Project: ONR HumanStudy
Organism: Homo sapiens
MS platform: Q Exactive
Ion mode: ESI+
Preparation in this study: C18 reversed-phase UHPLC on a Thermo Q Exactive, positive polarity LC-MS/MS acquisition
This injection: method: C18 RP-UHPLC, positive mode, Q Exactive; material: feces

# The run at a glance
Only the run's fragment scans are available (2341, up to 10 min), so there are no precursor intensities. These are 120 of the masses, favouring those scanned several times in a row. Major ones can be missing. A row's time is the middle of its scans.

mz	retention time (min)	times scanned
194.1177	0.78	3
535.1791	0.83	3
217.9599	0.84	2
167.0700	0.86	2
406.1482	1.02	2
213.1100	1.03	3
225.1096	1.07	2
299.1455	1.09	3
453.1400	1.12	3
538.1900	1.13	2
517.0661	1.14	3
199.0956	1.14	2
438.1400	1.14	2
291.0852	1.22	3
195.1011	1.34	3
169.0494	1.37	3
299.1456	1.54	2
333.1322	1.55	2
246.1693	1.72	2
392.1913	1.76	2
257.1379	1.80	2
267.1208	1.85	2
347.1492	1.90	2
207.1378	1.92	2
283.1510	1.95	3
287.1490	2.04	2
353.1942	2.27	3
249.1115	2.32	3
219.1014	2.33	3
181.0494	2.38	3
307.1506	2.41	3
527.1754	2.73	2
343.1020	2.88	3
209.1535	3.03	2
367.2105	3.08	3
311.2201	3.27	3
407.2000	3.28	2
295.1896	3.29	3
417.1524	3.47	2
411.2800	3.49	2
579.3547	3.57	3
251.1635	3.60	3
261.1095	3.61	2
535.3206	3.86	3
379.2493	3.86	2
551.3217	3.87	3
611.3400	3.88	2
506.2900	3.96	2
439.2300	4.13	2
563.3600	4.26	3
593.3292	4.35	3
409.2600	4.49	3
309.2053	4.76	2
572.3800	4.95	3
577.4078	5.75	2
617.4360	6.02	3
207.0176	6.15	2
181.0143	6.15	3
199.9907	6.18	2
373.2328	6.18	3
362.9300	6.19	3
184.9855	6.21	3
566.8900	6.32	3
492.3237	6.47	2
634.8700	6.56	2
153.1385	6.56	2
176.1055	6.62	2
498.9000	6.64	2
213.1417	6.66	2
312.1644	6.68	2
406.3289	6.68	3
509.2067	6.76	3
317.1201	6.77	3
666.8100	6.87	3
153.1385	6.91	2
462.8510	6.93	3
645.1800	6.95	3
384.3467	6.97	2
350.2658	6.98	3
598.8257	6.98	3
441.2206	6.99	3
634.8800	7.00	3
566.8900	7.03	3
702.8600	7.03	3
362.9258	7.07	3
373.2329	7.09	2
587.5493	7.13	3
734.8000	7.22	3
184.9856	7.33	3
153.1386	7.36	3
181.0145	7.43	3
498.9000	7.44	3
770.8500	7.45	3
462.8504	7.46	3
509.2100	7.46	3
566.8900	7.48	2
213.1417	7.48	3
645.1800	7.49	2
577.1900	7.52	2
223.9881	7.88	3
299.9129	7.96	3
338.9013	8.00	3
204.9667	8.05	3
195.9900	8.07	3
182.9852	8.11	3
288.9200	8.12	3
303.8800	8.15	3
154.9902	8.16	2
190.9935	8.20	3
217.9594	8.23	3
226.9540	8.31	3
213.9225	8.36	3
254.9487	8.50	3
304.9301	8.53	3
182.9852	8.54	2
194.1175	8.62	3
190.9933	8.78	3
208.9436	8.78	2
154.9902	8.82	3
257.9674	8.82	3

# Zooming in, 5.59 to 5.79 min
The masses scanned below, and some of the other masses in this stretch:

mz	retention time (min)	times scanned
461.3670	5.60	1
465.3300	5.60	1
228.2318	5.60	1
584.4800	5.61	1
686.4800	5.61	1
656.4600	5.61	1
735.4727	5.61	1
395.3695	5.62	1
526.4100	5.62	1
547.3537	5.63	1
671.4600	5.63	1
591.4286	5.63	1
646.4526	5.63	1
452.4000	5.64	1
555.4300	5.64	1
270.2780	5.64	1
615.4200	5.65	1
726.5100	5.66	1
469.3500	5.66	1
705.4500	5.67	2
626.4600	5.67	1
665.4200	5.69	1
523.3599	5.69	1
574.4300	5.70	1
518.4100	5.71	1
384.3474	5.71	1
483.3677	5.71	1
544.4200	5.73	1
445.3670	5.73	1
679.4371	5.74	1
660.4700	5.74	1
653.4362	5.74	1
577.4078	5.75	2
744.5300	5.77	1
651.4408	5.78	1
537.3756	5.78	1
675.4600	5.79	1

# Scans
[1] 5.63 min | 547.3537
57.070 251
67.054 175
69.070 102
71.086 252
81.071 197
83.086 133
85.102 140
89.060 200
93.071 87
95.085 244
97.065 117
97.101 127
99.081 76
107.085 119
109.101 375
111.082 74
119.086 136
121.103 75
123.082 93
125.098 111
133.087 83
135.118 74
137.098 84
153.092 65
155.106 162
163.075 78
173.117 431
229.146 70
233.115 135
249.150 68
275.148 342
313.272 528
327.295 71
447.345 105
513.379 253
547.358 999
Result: Ion formula probably C26H54NNaO7P+. The selected precursor is its M+1 isotope peak.

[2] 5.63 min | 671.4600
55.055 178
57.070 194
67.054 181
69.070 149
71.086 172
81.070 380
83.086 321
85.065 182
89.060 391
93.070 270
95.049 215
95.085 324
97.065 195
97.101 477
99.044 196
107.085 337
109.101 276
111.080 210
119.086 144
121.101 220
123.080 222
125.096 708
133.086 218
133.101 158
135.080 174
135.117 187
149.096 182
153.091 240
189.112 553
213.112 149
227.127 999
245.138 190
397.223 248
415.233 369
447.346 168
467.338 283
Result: By mass alone: 135.117 C10H15+, 133.101 C10H13+, 119.086 C9H11+, 109.101 C8H13+, 97.101 C7H13+, 95.085 C7H11+, 93.070 C7H9+, 89.060 C4H9O2+, 83.086 C6H11+, 81.070 C6H9+, 71.086 C5H11+, 69.070 C5H9+, 67.054 C5H7+, 57.070 C4H9+, 55.055 C4H7+. Commonly read as 89.060 (polyethylene glycol unit), though other structures fit. Formula candidates: C37H68O8P+, score 0.10. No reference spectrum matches.

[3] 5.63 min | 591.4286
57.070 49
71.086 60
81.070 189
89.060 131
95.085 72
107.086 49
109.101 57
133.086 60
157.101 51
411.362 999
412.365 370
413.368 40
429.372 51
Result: Likely formula C35H58O7 ([M+H]+, ion C35H59O7+).
Annotated peaks: 429.372: C29H49O2+; 411.362: C29H47O+; 157.101: C12H13+; 109.101: C8H13+; 107.086: C8H11+; 95.085: C7H11+; 81.070: C6H9+; 71.086: C5H11+; 57.070: C4H9+
Ranked candidates for C35H58O7 [M+H]+: CCC(CCC(C)C1CCC2C3C(=O)C=C4CC(OC5OC(CO)C(O)C(O)C5O)CCC4(C)C3CCC12C)C(C)C: 0.49; none of these: 0.51

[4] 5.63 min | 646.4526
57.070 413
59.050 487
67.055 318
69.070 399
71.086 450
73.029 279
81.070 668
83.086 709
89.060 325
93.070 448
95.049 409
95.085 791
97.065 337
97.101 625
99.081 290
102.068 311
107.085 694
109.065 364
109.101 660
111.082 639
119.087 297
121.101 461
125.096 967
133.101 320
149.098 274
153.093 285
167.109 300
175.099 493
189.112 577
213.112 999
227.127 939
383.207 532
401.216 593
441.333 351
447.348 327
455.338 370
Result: Composition C34H64NO10+; not identified further. Likely class: Glycerolipids. This scan alone may not settle the call.
Annotated peaks: 455.338: C26H47O6+; 401.216: C20H33O8+; 227.127: C12H19O4+; 213.112: C11H17O4+; 189.112: C9H17O4+; 133.101: C10H13+; 119.087: C9H11+; 111.082: C7H11O+; 109.101: C8H13+; 109.065: C7H9O+; 107.085: C8H11+; 99.081: C6H11O+; 97.101: C7H13+; 97.065: C6H9O+; 95.085: C7H11+; 95.049: C6H7O+; 93.070: C7H9+; 83.086: C6H11+; 81.070: C6H9+; 73.029: C3H5O2+; 71.086: C5H11+; 69.070: C5H9+; 67.055: C5H7+; 59.050: C3H7O+; 57.070: C4H9+

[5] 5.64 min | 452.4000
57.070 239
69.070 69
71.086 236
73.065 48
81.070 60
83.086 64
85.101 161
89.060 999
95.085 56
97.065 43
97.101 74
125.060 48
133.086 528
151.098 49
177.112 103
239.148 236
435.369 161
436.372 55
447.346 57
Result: By mass alone: 97.101 C7H13+, 89.060 C4H9O2+, 85.101 C6H13+, 83.086 C6H11+, 81.070 C6H9+, 71.086 C5H11+, 69.070 C5H9+, 57.070 C4H9+. Commonly read as 89.060 (polyethylene glycol unit), though other structures fit. Formula: undetermined. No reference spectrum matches.

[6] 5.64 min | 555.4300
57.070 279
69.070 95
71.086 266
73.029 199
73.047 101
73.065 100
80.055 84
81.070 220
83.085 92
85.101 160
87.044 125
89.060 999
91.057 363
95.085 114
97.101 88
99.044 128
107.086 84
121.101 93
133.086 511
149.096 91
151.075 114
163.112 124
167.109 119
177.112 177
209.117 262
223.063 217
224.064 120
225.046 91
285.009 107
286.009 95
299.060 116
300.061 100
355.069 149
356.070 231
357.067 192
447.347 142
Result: By mass alone: 107.086 C8H11+, 97.101 C7H13+, 95.085 C7H11+, 89.060 C4H9O2+, 87.044 C4H7O2+, 85.101 C6H13+, 83.085 C6H11+, 81.070 C6H9+, 73.029 C3H5O2+, 71.086 C5H11+, 69.070 C5H9+, 57.070 C4H9+. Commonly read as 89.060 (polyethylene glycol unit), though other structures fit. Formula: undetermined. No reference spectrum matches.

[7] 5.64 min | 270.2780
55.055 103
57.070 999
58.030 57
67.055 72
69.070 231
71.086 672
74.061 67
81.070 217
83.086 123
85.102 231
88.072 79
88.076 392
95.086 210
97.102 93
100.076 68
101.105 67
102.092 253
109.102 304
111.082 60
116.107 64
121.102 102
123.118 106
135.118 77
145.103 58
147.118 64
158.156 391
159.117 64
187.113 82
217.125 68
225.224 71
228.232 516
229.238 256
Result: Precursor loses C3H6 to 228.232. Formula candidates: C17H36NO+, score 0.65. Top candidate: [M+H]+ of C17H35NO. Under C17H36NO+: peaks explained: 228.232 C14H30NO+, 135.118 C10H15+, 123.118 C9H15+, 116.107 C6H14NO+, 111.082 C7H11O+, 109.102 C8H13+, 102.092 C5H12NO+, 100.076 C5H10NO+, 97.102 C7H13+, 95.086 C7H11+, 88.076 C4H10NO+, 85.102 C6H13+, 83.086 C6H11+, 81.070 C6H9+, 74.061 C3H8NO+, 71.086 C5H11+, 69.070 C5H9+, 67.055 C5H7+, 58.030 C2H4NO+, 57.070 C4H9+, 55.055 C4H7+. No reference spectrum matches.

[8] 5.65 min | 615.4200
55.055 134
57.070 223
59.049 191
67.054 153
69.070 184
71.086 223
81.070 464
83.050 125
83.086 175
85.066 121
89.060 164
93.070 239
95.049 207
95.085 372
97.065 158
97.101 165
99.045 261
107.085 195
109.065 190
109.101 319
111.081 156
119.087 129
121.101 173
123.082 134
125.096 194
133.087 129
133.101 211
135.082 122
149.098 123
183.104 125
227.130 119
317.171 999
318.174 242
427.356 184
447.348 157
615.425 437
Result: Ion formula probably C35H60NaO7+. This scan alone may not settle the call.
Annotated peaks: 615.425: precursor; 133.101: C10H13+; 119.087: C9H11+; 111.081: C7H11O+; 109.101: C8H13+; 109.065: C7H9O+; 107.085: C8H11+; 99.045: C5H7O2+; 97.101: C7H13+; 97.065: C6H9O+; 95.085: C7H11+; 95.049: C6H7O+; 93.070: C7H9+; 85.066: C5H9O+; 83.086: C6H11+; 83.050: C5H7O+; 81.070: C6H9+; 71.086: C5H11+; 69.070: C5H9+; 67.054: C5H7+; 59.049: C3H7O+; 57.070: C4H9+; 55.055: C4H7+

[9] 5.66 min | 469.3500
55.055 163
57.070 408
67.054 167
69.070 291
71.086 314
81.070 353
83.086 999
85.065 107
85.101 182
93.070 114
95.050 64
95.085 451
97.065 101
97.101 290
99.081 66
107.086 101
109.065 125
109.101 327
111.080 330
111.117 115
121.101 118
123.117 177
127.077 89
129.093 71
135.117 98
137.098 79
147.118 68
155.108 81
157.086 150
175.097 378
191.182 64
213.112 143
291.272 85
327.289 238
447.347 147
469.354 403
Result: Ion formula probably C27H49O6+.
Annotated peaks: 469.354: precursor; 327.289: C20H39O3+; 213.112: C11H17O4+; 175.097: C8H15O4+; 157.086: C8H13O3+; 137.098: C9H13O+; 135.117: C10H15+; 127.077: C7H11O2+; 123.117: C9H15+; 111.117: C8H15+; 111.080: C7H11O+; 109.101: C8H13+; 109.065: C7H9O+; 107.086: C8H11+; 99.081: C6H11O+; 97.101: C7H13+; 97.065: C6H9O+; 95.085: C7H11+; 95.050: C6H7O+; 93.070: C7H9+; 85.101: C6H13+; 85.065: C5H9O+; 83.086: C6H11+; 81.070: C6H9+; 71.086: C5H11+; 69.070: C5H9+; 67.054: C5H7+; 57.070: C4H9+; 55.055: C4H7+

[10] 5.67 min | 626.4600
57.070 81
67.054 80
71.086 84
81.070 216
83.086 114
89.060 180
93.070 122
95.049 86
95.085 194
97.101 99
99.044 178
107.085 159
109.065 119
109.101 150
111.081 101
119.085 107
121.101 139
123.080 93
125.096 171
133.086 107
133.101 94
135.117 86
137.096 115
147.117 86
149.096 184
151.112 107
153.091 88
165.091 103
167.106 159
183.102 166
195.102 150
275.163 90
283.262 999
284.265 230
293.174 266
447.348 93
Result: Ion formula probably C35H64NO8+. Another ion of the same compound would help confirm this.
Annotated peaks: 447.348: C28H47O4+; 293.174: C17H25O4+; 283.262: C18H35O2+; 275.163: C17H23O3+; 195.102: C11H15O3+; 183.102: C10H15O3+; 167.106: C10H15O2+; 165.091: C10H13O2+; 153.091: C9H13O2+; 151.112: C10H15O+; 147.117: C11H15+; 137.096: C9H13O+; 135.117: C10H15+; 133.101: C10H13+; 119.085: C9H11+; 111.081: C7H11O+; 109.101: C8H13+; 109.065: C7H9O+; 107.085: C8H11+; 99.044: C5H7O2+; 97.101: C7H13+; 95.085: C7H11+; 95.049: C6H7O+; 93.070: C7H9+; 83.086: C6H11+; 81.070: C6H9+; 71.086: C5H11+; 67.054: C5H7+; 57.070: C4H9+

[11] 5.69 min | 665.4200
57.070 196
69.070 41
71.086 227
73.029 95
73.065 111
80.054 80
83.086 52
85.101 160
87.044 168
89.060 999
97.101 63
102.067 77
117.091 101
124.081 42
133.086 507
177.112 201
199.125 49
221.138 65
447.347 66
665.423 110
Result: Ion formula probably C35H62NaO10+.
Annotated peaks: 665.423: precursor; 117.091: C6H13O2+; 97.101: C7H13+; 87.044: C4H7O2+; 85.101: C6H13+; 83.086: C6H11+; 73.065: C4H9O+; 73.029: C3H5O2+; 71.086: C5H11+; 69.070: C5H9+; 57.070: C4H9+

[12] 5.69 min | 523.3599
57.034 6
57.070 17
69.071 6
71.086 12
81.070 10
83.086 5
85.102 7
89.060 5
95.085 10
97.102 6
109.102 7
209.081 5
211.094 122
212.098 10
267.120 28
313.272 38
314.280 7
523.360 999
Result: Ion formula probably C28H52NaO7+.
Annotated peaks: 523.360: precursor; 313.272: C19H37O3+; 267.120: C12H20NaO5+; 211.094: C9H16NaO4+; 209.081: C11H13O4+; 109.102: C8H13+; 97.102: C7H13+; 95.085: C7H11+; 85.102: C6H13+; 83.086: C6H11+; 81.070: C6H9+; 71.086: C5H11+; 69.071: C5H9+; 57.070: C4H9+; 57.034: C3H5O+

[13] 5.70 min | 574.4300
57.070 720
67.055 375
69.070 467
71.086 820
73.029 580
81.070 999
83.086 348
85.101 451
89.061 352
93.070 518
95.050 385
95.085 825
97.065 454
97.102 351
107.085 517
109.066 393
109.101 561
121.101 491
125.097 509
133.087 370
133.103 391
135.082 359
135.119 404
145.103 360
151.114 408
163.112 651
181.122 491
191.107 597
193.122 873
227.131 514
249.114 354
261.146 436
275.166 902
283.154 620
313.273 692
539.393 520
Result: Composition C31H60NO8+; not identified further. This scan alone may not settle the call.
Annotated peaks: 539.393: C31H55O7+ loss of H2O + NH3; 313.273: C19H37O3+; 283.154: C15H23O5+; 275.166: C17H23O3+; 249.114: C14H17O4+; 193.122: C12H17O2+; 191.107: C12H15O2+; 181.122: C11H17O2+; 163.112: C11H15O+; 109.101: C8H13+; 109.066: C7H9O+; 107.085: C8H11+; 97.102: C7H13+; 97.065: C6H9O+; 95.085: C7H11+; 95.050: C6H7O+; 93.070: C7H9+; 85.101: C6H13+; 83.086: C6H11+; 81.070: C6H9+; 73.029: C3H5O2+; 71.086: C5H11+; 69.070: C5H9+; 67.055: C5H7+; 57.070: C4H9+

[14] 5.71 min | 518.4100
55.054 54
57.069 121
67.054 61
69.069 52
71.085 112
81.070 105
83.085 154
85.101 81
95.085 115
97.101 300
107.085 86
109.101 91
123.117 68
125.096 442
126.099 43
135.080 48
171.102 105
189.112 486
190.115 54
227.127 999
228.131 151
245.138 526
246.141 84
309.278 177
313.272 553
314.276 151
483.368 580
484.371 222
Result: Ion formula probably C28H56NO7+.
Annotated peaks: 483.368: C28H51O6+ loss of H2O + NH3; 313.272: C19H37O3+; 309.278: C20H37O2+; 245.138: C12H21O5+; 227.127: C12H19O4+; 189.112: C9H17O4+; 171.102: C9H15O3+; 123.117: C9H15+; 109.101: C8H13+; 107.085: C8H11+; 97.101: C7H13+; 95.085: C7H11+; 85.101: C6H13+; 83.085: C6H11+; 81.070: C6H9+; 71.085: C5H11+; 69.069: C5H9+; 67.054: C5H7+; 57.069: C4H9+; 55.054: C4H7+

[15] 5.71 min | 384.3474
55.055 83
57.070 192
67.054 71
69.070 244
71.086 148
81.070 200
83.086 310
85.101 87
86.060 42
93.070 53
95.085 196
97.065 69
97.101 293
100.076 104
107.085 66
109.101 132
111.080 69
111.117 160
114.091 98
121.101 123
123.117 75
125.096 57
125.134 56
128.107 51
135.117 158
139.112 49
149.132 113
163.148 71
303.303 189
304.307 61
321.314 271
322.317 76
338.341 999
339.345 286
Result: Likely formula C23H45NO3 ([M+H]+, ion C23H46NO3+).
Annotated peaks: 338.341: C22H44NO+ loss of CH2O2; 321.314: C22H41O+ loss of CH5NO2; 303.303: C22H39+; 163.148: C12H19+; 149.132: C11H17+; 139.112: C9H15O+; 135.117: C10H15+; 128.107: C7H14NO+; 125.134: C9H17+; 123.117: C9H15+; 114.091: C6H12NO+; 111.117: C8H15+; 111.080: C7H11O+; 109.101: C8H13+; 107.085: C8H11+; 100.076: C5H10NO+; 97.101: C7H13+; 97.065: C6H9O+; 95.085: C7H11+; 93.070: C7H9+; 86.060: C4H8NO+; 85.101: C6H13+; 83.086: C6H11+; 81.070: C6H9+; 71.086: C5H11+; 69.070: C5H9+; 67.054: C5H7+; 57.070: C4H9+; 55.055: C4H7+
Ranked candidates for C23H45NO3 [M+H]+: 23-amino-23-oxotricosanoic acid, NC(=O)CCCCCCCCCCCCCCCCCCCCCC(=O)O: 0.14; none of these: 0.86

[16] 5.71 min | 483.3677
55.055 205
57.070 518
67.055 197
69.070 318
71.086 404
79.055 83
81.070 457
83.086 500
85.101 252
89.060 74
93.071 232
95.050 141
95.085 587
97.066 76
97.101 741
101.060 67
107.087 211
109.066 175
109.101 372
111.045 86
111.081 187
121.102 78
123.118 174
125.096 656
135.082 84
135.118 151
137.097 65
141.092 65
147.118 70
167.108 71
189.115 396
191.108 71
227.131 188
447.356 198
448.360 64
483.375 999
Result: By mass alone: 167.108 C10H15O2+, 141.092 C8H13O2+, 137.097 C9H13O+, 123.118 C9H15+, 111.081 C7H11O+, 109.066 C7H9O+, 107.087 C8H11+, 97.101 C7H13+, 93.071 C7H9+, 89.060 C4H9O2+, 85.101 C6H13+, 83.086 C6H11+, 81.070 C6H9+, 79.055 C6H7+, 71.086 C5H11+, 69.070 C5H9+, 67.055 C5H7+, 57.070 C4H9+, 55.055 C4H7+. Formula: undetermined. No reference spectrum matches.

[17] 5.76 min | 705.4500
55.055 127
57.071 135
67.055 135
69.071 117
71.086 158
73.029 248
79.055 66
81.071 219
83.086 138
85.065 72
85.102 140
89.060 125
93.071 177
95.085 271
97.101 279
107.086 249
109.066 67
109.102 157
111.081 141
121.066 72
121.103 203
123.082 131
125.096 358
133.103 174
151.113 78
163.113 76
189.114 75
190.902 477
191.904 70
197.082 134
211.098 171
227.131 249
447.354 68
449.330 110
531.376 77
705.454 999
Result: Ion formula probably C38H66NaO10+. Another ion of the same compound would help confirm this.
Annotated peaks: 705.454: precursor; 449.330: C27H45O5+; 211.098: C11H15O4+; 197.082: C10H13O4+; 189.114: C9H17O4+; 163.113: C11H15O+; 151.113: C10H15O+; 133.103: C10H13+; 121.066: C8H9O+; 111.081: C7H11O+; 109.102: C8H13+; 109.066: C7H9O+; 107.086: C8H11+; 97.101: C7H13+; 95.085: C7H11+; 93.071: C7H9+; 85.102: C6H13+; 85.065: C5H9O+; 83.086: C6H11+; 81.071: C6H9+; 79.055: C6H7+; 73.029: C3H5O2+; 71.086: C5H11+; 69.071: C5H9+; 67.055: C5H7+; 57.071: C4H9+; 55.055: C4H7+

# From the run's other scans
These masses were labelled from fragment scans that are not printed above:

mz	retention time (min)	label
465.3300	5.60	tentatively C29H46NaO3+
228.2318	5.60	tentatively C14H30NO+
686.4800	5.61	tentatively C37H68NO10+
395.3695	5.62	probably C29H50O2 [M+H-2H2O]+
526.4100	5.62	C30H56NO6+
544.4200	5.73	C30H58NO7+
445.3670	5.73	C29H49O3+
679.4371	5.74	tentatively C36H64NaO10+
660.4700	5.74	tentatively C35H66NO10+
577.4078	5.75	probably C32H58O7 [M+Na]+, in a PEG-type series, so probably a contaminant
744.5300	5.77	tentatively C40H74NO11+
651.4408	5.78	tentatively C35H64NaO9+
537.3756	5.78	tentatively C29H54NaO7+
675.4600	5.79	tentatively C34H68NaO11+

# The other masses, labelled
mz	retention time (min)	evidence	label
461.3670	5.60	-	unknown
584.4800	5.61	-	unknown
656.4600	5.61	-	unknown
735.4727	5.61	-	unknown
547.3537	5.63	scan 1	perhaps an isotope peak of C26H54NNaO7P+
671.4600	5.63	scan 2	unknown
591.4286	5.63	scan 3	probably C35H58O7 [M+H]+
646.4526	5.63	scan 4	probably C34H64NO10+
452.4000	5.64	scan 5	unknown
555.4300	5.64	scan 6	unknown
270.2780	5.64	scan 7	unknown
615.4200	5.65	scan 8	tentatively C35H60NaO7+
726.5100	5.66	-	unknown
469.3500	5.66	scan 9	tentatively C27H49O6+
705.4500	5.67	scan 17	tentatively C38H66NaO10+
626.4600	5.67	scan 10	tentatively C35H64NO8+
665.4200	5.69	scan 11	tentatively C35H62NaO10+
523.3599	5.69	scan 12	tentatively C28H52NaO7+
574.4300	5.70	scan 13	probably C31H60NO8+
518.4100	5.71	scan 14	tentatively C28H56NO7+
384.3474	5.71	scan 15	probably C23H45NO3 [M+H]+
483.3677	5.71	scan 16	unknown
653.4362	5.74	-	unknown